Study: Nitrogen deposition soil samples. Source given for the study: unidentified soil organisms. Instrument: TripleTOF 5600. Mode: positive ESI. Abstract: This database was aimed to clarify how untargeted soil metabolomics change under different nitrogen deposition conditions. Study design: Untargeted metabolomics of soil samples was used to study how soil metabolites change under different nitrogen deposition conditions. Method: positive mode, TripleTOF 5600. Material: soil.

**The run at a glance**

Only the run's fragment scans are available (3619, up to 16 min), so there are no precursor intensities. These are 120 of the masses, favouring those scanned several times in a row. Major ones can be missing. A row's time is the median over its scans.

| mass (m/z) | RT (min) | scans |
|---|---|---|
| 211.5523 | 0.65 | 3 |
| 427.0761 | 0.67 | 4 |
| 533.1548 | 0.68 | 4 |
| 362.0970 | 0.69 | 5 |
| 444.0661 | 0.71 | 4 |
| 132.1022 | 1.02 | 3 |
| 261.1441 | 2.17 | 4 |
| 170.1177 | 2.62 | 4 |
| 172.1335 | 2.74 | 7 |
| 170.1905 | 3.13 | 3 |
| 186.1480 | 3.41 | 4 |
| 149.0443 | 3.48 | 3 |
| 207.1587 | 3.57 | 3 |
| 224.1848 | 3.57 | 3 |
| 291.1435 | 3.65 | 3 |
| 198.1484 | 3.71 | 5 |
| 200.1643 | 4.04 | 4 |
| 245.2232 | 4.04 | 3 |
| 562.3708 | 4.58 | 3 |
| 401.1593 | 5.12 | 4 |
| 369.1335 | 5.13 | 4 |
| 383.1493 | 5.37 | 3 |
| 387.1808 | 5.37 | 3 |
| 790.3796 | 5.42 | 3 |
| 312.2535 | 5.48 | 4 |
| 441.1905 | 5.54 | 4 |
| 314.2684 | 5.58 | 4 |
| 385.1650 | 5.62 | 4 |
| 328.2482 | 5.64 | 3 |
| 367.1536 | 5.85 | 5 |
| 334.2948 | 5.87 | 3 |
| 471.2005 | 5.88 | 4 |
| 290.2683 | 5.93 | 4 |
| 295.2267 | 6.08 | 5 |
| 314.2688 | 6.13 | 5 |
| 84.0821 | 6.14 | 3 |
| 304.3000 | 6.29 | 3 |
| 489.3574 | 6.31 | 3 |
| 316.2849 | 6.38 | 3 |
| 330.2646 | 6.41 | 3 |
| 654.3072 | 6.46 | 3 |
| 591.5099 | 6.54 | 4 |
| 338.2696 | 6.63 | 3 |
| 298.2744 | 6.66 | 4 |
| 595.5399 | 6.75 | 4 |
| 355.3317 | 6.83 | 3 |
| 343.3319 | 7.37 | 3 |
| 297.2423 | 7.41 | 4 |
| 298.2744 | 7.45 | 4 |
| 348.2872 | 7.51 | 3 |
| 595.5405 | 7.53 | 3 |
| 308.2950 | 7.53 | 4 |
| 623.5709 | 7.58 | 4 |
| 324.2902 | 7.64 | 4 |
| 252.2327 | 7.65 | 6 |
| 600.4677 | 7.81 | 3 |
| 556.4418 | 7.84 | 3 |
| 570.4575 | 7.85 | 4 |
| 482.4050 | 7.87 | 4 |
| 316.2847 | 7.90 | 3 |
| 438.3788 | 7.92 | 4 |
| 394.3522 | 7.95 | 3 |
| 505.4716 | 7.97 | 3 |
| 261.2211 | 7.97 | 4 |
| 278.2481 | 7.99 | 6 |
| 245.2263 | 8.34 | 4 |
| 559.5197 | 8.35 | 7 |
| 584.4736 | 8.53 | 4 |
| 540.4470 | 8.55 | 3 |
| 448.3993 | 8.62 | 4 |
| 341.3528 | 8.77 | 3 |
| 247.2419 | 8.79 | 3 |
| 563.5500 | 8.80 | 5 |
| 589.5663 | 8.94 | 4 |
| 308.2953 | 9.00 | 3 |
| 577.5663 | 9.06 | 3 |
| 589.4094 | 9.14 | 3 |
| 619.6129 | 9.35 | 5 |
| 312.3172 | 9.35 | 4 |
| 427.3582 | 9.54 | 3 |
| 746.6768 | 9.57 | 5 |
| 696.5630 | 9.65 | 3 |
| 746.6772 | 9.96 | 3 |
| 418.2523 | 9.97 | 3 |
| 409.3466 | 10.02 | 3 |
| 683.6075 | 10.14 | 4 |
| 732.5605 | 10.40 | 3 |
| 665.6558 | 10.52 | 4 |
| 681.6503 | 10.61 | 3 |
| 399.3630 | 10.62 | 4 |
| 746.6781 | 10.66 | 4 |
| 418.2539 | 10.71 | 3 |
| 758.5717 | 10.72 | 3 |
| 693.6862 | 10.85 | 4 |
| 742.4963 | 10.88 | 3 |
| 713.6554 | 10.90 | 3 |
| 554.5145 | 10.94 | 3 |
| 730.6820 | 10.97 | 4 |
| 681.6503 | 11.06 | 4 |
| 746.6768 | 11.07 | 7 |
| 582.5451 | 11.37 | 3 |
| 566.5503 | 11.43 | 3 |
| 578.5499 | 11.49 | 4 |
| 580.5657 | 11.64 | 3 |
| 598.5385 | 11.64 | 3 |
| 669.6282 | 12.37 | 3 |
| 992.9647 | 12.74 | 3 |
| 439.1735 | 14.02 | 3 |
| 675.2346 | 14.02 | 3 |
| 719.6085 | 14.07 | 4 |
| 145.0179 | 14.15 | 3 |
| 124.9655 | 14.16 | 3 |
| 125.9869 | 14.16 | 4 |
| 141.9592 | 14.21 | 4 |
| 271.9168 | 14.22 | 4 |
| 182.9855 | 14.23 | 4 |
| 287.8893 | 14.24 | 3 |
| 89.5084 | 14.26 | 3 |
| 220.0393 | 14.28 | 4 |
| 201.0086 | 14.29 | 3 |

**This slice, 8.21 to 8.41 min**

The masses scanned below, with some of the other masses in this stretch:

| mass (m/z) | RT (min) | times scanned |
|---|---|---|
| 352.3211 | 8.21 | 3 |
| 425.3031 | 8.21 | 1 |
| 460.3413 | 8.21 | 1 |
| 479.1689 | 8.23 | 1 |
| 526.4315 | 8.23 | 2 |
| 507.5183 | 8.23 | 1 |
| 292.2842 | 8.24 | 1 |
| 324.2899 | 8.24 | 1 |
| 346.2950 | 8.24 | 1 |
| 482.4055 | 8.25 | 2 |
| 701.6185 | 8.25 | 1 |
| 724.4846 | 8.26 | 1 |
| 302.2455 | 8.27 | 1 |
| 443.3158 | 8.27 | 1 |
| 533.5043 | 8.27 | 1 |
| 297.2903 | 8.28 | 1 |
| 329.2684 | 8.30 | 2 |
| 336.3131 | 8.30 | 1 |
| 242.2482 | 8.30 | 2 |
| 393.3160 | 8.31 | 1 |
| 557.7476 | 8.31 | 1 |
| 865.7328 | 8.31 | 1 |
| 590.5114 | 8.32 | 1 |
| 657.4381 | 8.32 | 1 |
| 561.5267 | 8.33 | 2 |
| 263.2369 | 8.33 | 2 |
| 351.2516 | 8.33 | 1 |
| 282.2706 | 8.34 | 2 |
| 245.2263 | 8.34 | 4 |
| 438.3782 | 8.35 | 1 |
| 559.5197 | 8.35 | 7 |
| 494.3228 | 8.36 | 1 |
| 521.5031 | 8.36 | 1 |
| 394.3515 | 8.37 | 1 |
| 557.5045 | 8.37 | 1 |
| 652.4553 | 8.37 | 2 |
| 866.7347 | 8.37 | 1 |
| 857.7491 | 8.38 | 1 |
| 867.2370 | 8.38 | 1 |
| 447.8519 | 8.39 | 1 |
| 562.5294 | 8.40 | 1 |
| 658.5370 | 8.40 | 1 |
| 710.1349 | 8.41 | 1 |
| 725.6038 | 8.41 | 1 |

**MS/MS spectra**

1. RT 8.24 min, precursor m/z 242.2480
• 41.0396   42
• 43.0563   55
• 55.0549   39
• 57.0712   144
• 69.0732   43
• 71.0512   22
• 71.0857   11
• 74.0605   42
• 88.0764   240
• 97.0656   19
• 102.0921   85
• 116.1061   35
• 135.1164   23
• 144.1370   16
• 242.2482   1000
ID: Tentatively Pentadecanamide, CCCCCCCCCCCCCCC(N)=O or a related isomer (C15H31NO, [M+H]+). Class: Fatty Acyls.
Annotated peaks:
41.0396 C3H5+
55.0549 C4H7+ loss of C11H25NO
71.0857 C5H11+ loss of C10H21NO
74.0605 C3H8NO+ loss of C12H24
88.0764 C4H10NO+ loss of C11H22
97.0656 C6H9O+
102.0921 C5H12NO+ loss of C10H20
116.1061 C6H14NO+ loss of C9H18
242.2482 precursor
Chance of each structure for C15H31NO [M+H]+:
Pentadecanamide, CCCCCCCCCCCCCCC(N)=O 0.29
not listed 0.71

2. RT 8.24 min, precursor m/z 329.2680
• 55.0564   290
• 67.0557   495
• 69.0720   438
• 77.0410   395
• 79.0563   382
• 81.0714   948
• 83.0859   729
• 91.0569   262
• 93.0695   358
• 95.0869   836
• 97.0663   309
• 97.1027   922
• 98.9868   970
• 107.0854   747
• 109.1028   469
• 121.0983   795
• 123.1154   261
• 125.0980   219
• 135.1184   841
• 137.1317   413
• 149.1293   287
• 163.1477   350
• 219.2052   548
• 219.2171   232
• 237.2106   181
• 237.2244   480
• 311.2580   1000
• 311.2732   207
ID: The ion is C19H37O4+. A better scan would help confirm this. Much of the strong signal is not assigned to this ion.

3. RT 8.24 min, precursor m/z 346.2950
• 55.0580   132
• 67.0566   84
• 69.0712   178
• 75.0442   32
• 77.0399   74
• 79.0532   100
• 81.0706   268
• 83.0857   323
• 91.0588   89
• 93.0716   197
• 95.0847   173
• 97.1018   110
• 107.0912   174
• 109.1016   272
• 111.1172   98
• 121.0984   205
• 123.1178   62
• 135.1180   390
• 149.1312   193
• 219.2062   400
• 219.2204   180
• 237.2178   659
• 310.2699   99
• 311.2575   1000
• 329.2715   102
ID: Tentatively the lipid MG 16:1 (C19H36O4, [M+NH4]+). Another ion of the same compound would help confirm this.
Annotated peaks:
81.0706 C6H9+
83.0857 C6H11+
95.0847 C7H11+
97.1018 C7H13+
109.1016 C8H13+
111.1172 C8H15+
123.1178 C9H15+
135.1180 C10H15+
311.2575 C19H35O3+ loss of H2O + NH3

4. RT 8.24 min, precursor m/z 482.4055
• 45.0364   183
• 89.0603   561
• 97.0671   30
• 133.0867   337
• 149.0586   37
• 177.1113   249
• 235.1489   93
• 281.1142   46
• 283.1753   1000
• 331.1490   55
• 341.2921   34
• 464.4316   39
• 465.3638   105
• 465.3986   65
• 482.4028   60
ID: Likely formula C25H52O7 ([M+NH4]+, ion C25H56NO7+). Class: Organooxygen compounds.
Annotated peaks:
283.1753 C12H27O7+ loss of C13H29N
482.4028 precursor
Chance of each structure for C25H52O7 [M+NH4]+:
CCCCCCCCCCCCCOCCOCCOCCOCCOCCOCCO 0.12
CCCCCCCCCCCC(C)OCCOCCOCCOCCOCCOCCO (in silico) 0.07
not listed 0.81

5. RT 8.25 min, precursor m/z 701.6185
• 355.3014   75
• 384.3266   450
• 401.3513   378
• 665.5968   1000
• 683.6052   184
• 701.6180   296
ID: Tentatively CCCCCCC(O)CCCCCCCCCCC(=O)NCc1cccc(CNC(=O)CCCCCCCCCCC(O)CCCCCC)c1 or a related isomer (C44H80N2O4, [M+H]+). Class: Fatty Acyls.
Annotated peaks:
355.3014 C25H39O+
384.3266 C26H42NO+
401.3513 C26H45N2O+
665.5968 C44H77N2O2+ loss of 2 H2O
683.6052 C44H79N2O3+ loss of H2O
701.6180 precursor

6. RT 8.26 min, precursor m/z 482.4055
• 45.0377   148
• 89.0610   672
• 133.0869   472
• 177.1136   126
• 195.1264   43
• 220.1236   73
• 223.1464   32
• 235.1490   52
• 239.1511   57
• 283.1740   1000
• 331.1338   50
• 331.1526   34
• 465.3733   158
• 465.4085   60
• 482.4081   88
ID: Likely formula C25H52O7 ([M+NH4]+, ion C25H56NO7+). Class: Organooxygen compounds.
Annotated peaks:
283.1740 C12H27O7+ loss of C13H29N
482.4081 precursor
Chance of each structure for C25H52O7 [M+NH4]+:
CCCCCCCCCCCCCOCCOCCOCCOCCOCCOCCO 0.28
CCCCCCCCCCCC(C)OCCOCCOCCOCCOCCOCCO (in silico) 0.06
not listed 0.66

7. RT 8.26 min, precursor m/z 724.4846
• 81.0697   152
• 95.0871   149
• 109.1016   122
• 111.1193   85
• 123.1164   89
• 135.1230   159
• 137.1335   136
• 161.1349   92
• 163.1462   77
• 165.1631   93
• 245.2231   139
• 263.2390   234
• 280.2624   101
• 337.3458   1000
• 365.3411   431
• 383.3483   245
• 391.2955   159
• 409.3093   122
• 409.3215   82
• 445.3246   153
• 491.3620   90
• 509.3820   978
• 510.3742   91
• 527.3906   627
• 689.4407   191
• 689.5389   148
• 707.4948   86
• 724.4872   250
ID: Small ions: 137.1335 C10H17+, 123.1164 C9H15+, 109.1016 C8H13+, 81.0697 C6H9+. No confident formula. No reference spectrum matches.

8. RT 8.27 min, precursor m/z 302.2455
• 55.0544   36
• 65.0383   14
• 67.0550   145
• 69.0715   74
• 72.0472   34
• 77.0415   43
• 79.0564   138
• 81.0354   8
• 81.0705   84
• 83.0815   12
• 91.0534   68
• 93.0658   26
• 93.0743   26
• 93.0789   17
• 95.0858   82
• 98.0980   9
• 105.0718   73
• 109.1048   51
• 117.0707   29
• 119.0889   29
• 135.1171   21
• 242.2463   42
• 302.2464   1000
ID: The ion is C18H33NNaO+. Another ion of the same compound would help confirm this.

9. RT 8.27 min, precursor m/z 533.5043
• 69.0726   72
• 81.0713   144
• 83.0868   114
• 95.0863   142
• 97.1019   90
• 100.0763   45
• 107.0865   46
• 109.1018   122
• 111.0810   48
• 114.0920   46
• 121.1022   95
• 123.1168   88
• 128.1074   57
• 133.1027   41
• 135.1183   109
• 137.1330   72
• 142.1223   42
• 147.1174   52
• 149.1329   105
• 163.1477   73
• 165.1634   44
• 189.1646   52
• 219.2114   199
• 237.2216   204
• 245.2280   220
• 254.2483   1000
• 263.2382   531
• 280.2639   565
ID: Tentative formulas, best first: C34H65N2O2+, score 0.63. If C34H65N2O2+: fragment formulas: 280.2639 C18H34NO+, 263.2382 C18H31O+, 254.2483 C16H32NO+, 245.2280 C18H29+, 237.2216 C16H29O+, 219.2114 C16H27+, 189.1646 C14H21+, 165.1634 C12H21+, 163.1477 C12H19+, 149.1329 C11H17+, 147.1174 C11H15+, 142.1223 C8H16NO+, 137.1330 C10H17+, 128.1074 C7H14NO+, 123.1168 C9H15+, 121.1022 C9H13+, 114.0920 C6H12NO+, 111.0810 C7H11O+, 109.1018 C8H13+, 107.0865 C8H11+, 100.0763 C5H10NO+, 97.1019 C7H13+, 95.0863 C7H11+. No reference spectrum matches.

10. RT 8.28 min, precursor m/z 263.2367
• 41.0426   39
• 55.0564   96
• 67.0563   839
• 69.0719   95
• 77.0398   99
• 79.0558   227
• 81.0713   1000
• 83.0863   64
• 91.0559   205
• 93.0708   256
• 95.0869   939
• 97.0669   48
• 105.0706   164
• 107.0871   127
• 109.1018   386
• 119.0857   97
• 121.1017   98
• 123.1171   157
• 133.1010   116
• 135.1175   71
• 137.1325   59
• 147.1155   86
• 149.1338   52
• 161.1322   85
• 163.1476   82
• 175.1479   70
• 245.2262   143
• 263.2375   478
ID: The ion is C18H31O+. Another ion of the same compound would help confirm this.

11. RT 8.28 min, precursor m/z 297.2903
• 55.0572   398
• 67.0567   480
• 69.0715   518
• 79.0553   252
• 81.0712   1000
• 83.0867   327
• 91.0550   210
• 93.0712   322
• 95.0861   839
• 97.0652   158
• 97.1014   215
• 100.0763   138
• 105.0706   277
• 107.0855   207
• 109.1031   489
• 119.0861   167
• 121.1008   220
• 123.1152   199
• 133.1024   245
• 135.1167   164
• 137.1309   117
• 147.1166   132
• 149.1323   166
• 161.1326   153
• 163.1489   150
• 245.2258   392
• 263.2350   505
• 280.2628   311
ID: The ion is C18H37N2O+. Another ion of the same compound would help confirm this.
Annotated peaks:
79.0553 C6H7+
83.0867 C6H11+
91.0550 C7H7+
95.0861 C7H11+
97.0652 C6H9O+
97.1014 C7H13+
100.0763 C5H10NO+ loss of C13H27N
105.0706 C8H9+
107.0855 C8H11+
119.0861 C9H11+
121.1008 C9H13+
133.1024 C10H13+
135.1167 C10H15+
147.1166 C11H15+
149.1323 C11H17+
161.1326 C12H17+
163.1489 C12H19+
280.2628 C18H34NO+ loss of NH3

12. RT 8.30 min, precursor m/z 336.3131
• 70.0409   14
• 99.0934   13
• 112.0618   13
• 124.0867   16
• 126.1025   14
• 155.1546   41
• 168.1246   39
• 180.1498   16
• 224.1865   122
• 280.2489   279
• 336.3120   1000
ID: [M+H]+ of C19H37N5; best candidate, uncertain: 2-N,2-N,4-N,4-N-tetrabutyl-1,3,5-triazine-2,4-diamine, CCCCN(CCCC)c1ncnc(N(CCCC)CCCC)n1.
Annotated peaks:
124.0867 C6H10N3+
126.1025 C6H12N3+
155.1546 C9H19N2+ loss of C10H19N3
168.1246 C7H14N5+ loss of C12H24
180.1498 C10H18N3+ loss of C9H20N2
224.1865 C11H22N5+ loss of C8H16
280.2489 C15H30N5+ loss of C4H8
336.3120 precursor
Chance of each structure for C19H37N5 [M+H]+:
2-N,2-N,4-N,4-N-tetrabutyl-1,3,5-triazine-2,4-diamine, CCCCN(CCCC)c1ncnc(N(CCCC)CCCC)n1 0.59
CC(C)CN(CC(C)C)c1ncnc(N(CC(C)C)CC(C)C)n1 (in silico) 0.03
not listed 0.38

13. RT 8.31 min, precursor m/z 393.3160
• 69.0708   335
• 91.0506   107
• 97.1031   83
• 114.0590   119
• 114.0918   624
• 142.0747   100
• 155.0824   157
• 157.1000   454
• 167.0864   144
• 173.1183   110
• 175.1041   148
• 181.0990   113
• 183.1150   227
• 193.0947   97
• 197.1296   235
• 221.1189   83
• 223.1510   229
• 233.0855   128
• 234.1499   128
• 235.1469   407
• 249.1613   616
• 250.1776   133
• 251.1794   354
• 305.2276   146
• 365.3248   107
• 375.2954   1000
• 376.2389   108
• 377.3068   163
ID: Tentative composition C28H41O+. A better scan would help confirm this. Much of the strong signal is not assigned to this ion.

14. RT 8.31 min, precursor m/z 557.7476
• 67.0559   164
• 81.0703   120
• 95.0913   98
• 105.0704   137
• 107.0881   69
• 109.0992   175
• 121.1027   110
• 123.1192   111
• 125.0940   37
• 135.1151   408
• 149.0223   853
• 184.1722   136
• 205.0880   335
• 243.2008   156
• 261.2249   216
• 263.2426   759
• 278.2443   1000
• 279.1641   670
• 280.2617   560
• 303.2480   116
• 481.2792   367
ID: Small ions: 105.0704 C8H9+, 81.0703 C6H9+. No confident formula. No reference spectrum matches.

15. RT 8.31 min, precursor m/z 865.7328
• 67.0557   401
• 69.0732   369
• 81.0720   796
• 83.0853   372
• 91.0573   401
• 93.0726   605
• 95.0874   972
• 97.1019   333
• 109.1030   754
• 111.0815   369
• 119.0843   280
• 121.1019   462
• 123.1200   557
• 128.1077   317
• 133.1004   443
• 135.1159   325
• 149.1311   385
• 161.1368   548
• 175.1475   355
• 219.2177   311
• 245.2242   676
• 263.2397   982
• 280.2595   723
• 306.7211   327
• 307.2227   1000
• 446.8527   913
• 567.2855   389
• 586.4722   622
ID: Small ions: 128.1077 C7H14NO+, 121.1019 C9H13+, 111.0815 C7H11O+, 97.1019 C7H13+, 83.0853 C6H11+. No confident formula. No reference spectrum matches.

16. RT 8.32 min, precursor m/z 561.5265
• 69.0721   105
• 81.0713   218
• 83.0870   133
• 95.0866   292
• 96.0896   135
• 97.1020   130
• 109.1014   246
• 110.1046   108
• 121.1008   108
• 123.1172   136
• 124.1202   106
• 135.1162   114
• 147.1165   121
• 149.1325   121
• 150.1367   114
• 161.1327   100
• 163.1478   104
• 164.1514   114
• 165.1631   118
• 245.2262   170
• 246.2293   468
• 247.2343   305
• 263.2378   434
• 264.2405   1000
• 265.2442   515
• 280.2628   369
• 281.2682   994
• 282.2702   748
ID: Tentative composition C36H67N2O2+. What was isolated is the M+2 isotope of that ion.

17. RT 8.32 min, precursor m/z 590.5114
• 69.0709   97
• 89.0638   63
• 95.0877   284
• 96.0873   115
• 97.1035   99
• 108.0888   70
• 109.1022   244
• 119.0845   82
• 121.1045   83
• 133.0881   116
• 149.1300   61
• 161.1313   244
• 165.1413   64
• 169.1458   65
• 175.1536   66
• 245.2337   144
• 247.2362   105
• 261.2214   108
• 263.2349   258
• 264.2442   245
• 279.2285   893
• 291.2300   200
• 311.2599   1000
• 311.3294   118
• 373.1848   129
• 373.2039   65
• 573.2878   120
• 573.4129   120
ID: Tentative composition C37H68NO4+. A better scan would help confirm this.

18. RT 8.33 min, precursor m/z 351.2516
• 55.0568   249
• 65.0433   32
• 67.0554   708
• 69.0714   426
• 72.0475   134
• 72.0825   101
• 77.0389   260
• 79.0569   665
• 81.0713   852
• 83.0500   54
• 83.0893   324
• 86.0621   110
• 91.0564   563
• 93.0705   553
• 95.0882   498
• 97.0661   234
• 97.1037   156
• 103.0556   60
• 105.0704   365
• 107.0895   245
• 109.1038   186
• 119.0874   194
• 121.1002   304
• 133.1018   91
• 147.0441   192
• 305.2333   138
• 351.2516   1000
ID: The ion is C19H36NaO4+. Another ion of the same compound would help confirm this.

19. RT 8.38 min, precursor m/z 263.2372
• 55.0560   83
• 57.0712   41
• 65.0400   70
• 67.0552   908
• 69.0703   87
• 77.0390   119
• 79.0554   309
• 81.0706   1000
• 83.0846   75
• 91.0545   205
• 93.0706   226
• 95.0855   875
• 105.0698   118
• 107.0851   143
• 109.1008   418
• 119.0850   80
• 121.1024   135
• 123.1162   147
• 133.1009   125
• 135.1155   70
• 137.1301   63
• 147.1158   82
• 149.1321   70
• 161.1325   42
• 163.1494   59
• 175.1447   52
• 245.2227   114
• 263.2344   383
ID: The ion is C18H31O+. Class: Fatty Acyls.
Annotated peaks:
67.0552 C5H7+ loss of C13H24O
69.0703 C5H9+ loss of C13H22O
77.0390 C6H5+ loss of C12H26O
79.0554 C6H7+ loss of C12H24O
81.0706 C6H9+ loss of C12H22O
83.0846 C6H11+ loss of C12H20O
91.0545 C7H7+ loss of C11H24O
93.0706 C7H9+ loss of C11H22O
95.0855 C7H11+ loss of C11H20O
105.0698 C8H9+ loss of C10H22O
107.0851 C8H11+ loss of C10H20O
109.1008 C8H13+ loss of C10H18O
119.0850 C9H11+ loss of C9H20O
123.1162 C9H15+ loss of C9H16O
133.1009 C10H13+ loss of C8H18O
149.1321 C11H17+ loss of C7H14O
161.1325 C12H17+ loss of C6H14O
163.1494 C12H19+ loss of C6H12O
263.2344 precursor

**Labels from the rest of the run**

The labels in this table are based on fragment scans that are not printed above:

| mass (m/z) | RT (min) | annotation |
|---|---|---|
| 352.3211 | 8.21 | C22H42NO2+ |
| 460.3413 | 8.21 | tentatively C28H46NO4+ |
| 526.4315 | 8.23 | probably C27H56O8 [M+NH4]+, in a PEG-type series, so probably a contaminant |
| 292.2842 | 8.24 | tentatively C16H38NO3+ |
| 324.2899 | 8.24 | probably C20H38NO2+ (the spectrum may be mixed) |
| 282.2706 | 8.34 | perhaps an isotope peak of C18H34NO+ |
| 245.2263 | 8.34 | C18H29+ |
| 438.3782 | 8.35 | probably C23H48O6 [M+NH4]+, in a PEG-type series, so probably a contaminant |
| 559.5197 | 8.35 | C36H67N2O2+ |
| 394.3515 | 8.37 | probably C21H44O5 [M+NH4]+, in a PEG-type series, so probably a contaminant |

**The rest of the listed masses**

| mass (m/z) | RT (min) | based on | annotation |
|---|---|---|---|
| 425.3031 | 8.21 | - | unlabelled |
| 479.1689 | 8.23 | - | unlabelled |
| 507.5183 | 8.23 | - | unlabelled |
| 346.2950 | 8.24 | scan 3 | tentatively MG 16:1, C19H36O4 [M+NH4]+ |
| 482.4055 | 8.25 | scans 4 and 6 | probably C25H52O7 [M+NH4]+, in a PEG-type series, so probably a contaminant |
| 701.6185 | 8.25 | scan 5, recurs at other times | tentatively CCCCCCC(O)CCCCCCCCCCC(=O)NCc1cccc(CNC(=O)CCCCCCCCCCC(O)CCCCCC)c1 or an isomer, C44H80N2O4 [M+H]+, usually a lab contaminant (perhaps background, or a peak's tail) |
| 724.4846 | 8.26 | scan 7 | unlabelled |
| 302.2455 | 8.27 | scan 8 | probably C18H33NNaO+ |
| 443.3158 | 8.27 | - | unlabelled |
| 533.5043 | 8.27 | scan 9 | unlabelled |
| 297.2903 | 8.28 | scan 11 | probably C18H37N2O+ |
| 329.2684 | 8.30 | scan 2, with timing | probably [M+H]+ of the molecule that gives 346.2950 (tentatively MG 16:1) |
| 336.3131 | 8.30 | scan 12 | tentatively 2-N,2-N,4-N,4-N-tetrabutyl-1,3,5-triazine-2,4-diamine, C19H37N5 [M+H]+, usually a lab contaminant |
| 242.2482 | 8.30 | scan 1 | tentatively Pentadecanamide or an isomer, C15H31NO [M+H]+ |
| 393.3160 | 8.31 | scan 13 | tentatively C28H41O+ (the spectrum may be mixed) |
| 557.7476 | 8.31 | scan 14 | unlabelled |
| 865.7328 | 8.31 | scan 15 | unlabelled |
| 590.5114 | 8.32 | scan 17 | tentatively C37H68NO4+ |
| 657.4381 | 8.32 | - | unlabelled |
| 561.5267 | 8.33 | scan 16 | perhaps an isotope peak of C36H67N2O2+ |
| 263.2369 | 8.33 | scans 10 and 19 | probably C18H31O+ |
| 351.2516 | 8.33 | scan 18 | probably C19H36NaO4+ |
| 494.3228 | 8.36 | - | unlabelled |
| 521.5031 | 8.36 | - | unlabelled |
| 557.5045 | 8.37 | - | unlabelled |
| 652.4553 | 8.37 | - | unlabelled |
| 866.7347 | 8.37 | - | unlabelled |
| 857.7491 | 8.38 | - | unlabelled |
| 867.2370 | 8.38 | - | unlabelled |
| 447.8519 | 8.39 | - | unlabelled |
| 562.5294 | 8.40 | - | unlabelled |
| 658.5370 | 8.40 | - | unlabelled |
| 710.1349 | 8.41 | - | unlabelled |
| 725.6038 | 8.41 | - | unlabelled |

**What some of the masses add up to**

- At 8.24 min, 2 masses probably come from one molecule, tentatively MG 16:1 (C19H36O4): 346.2950 [M+NH4]+ and 329.2684 [M+H]+.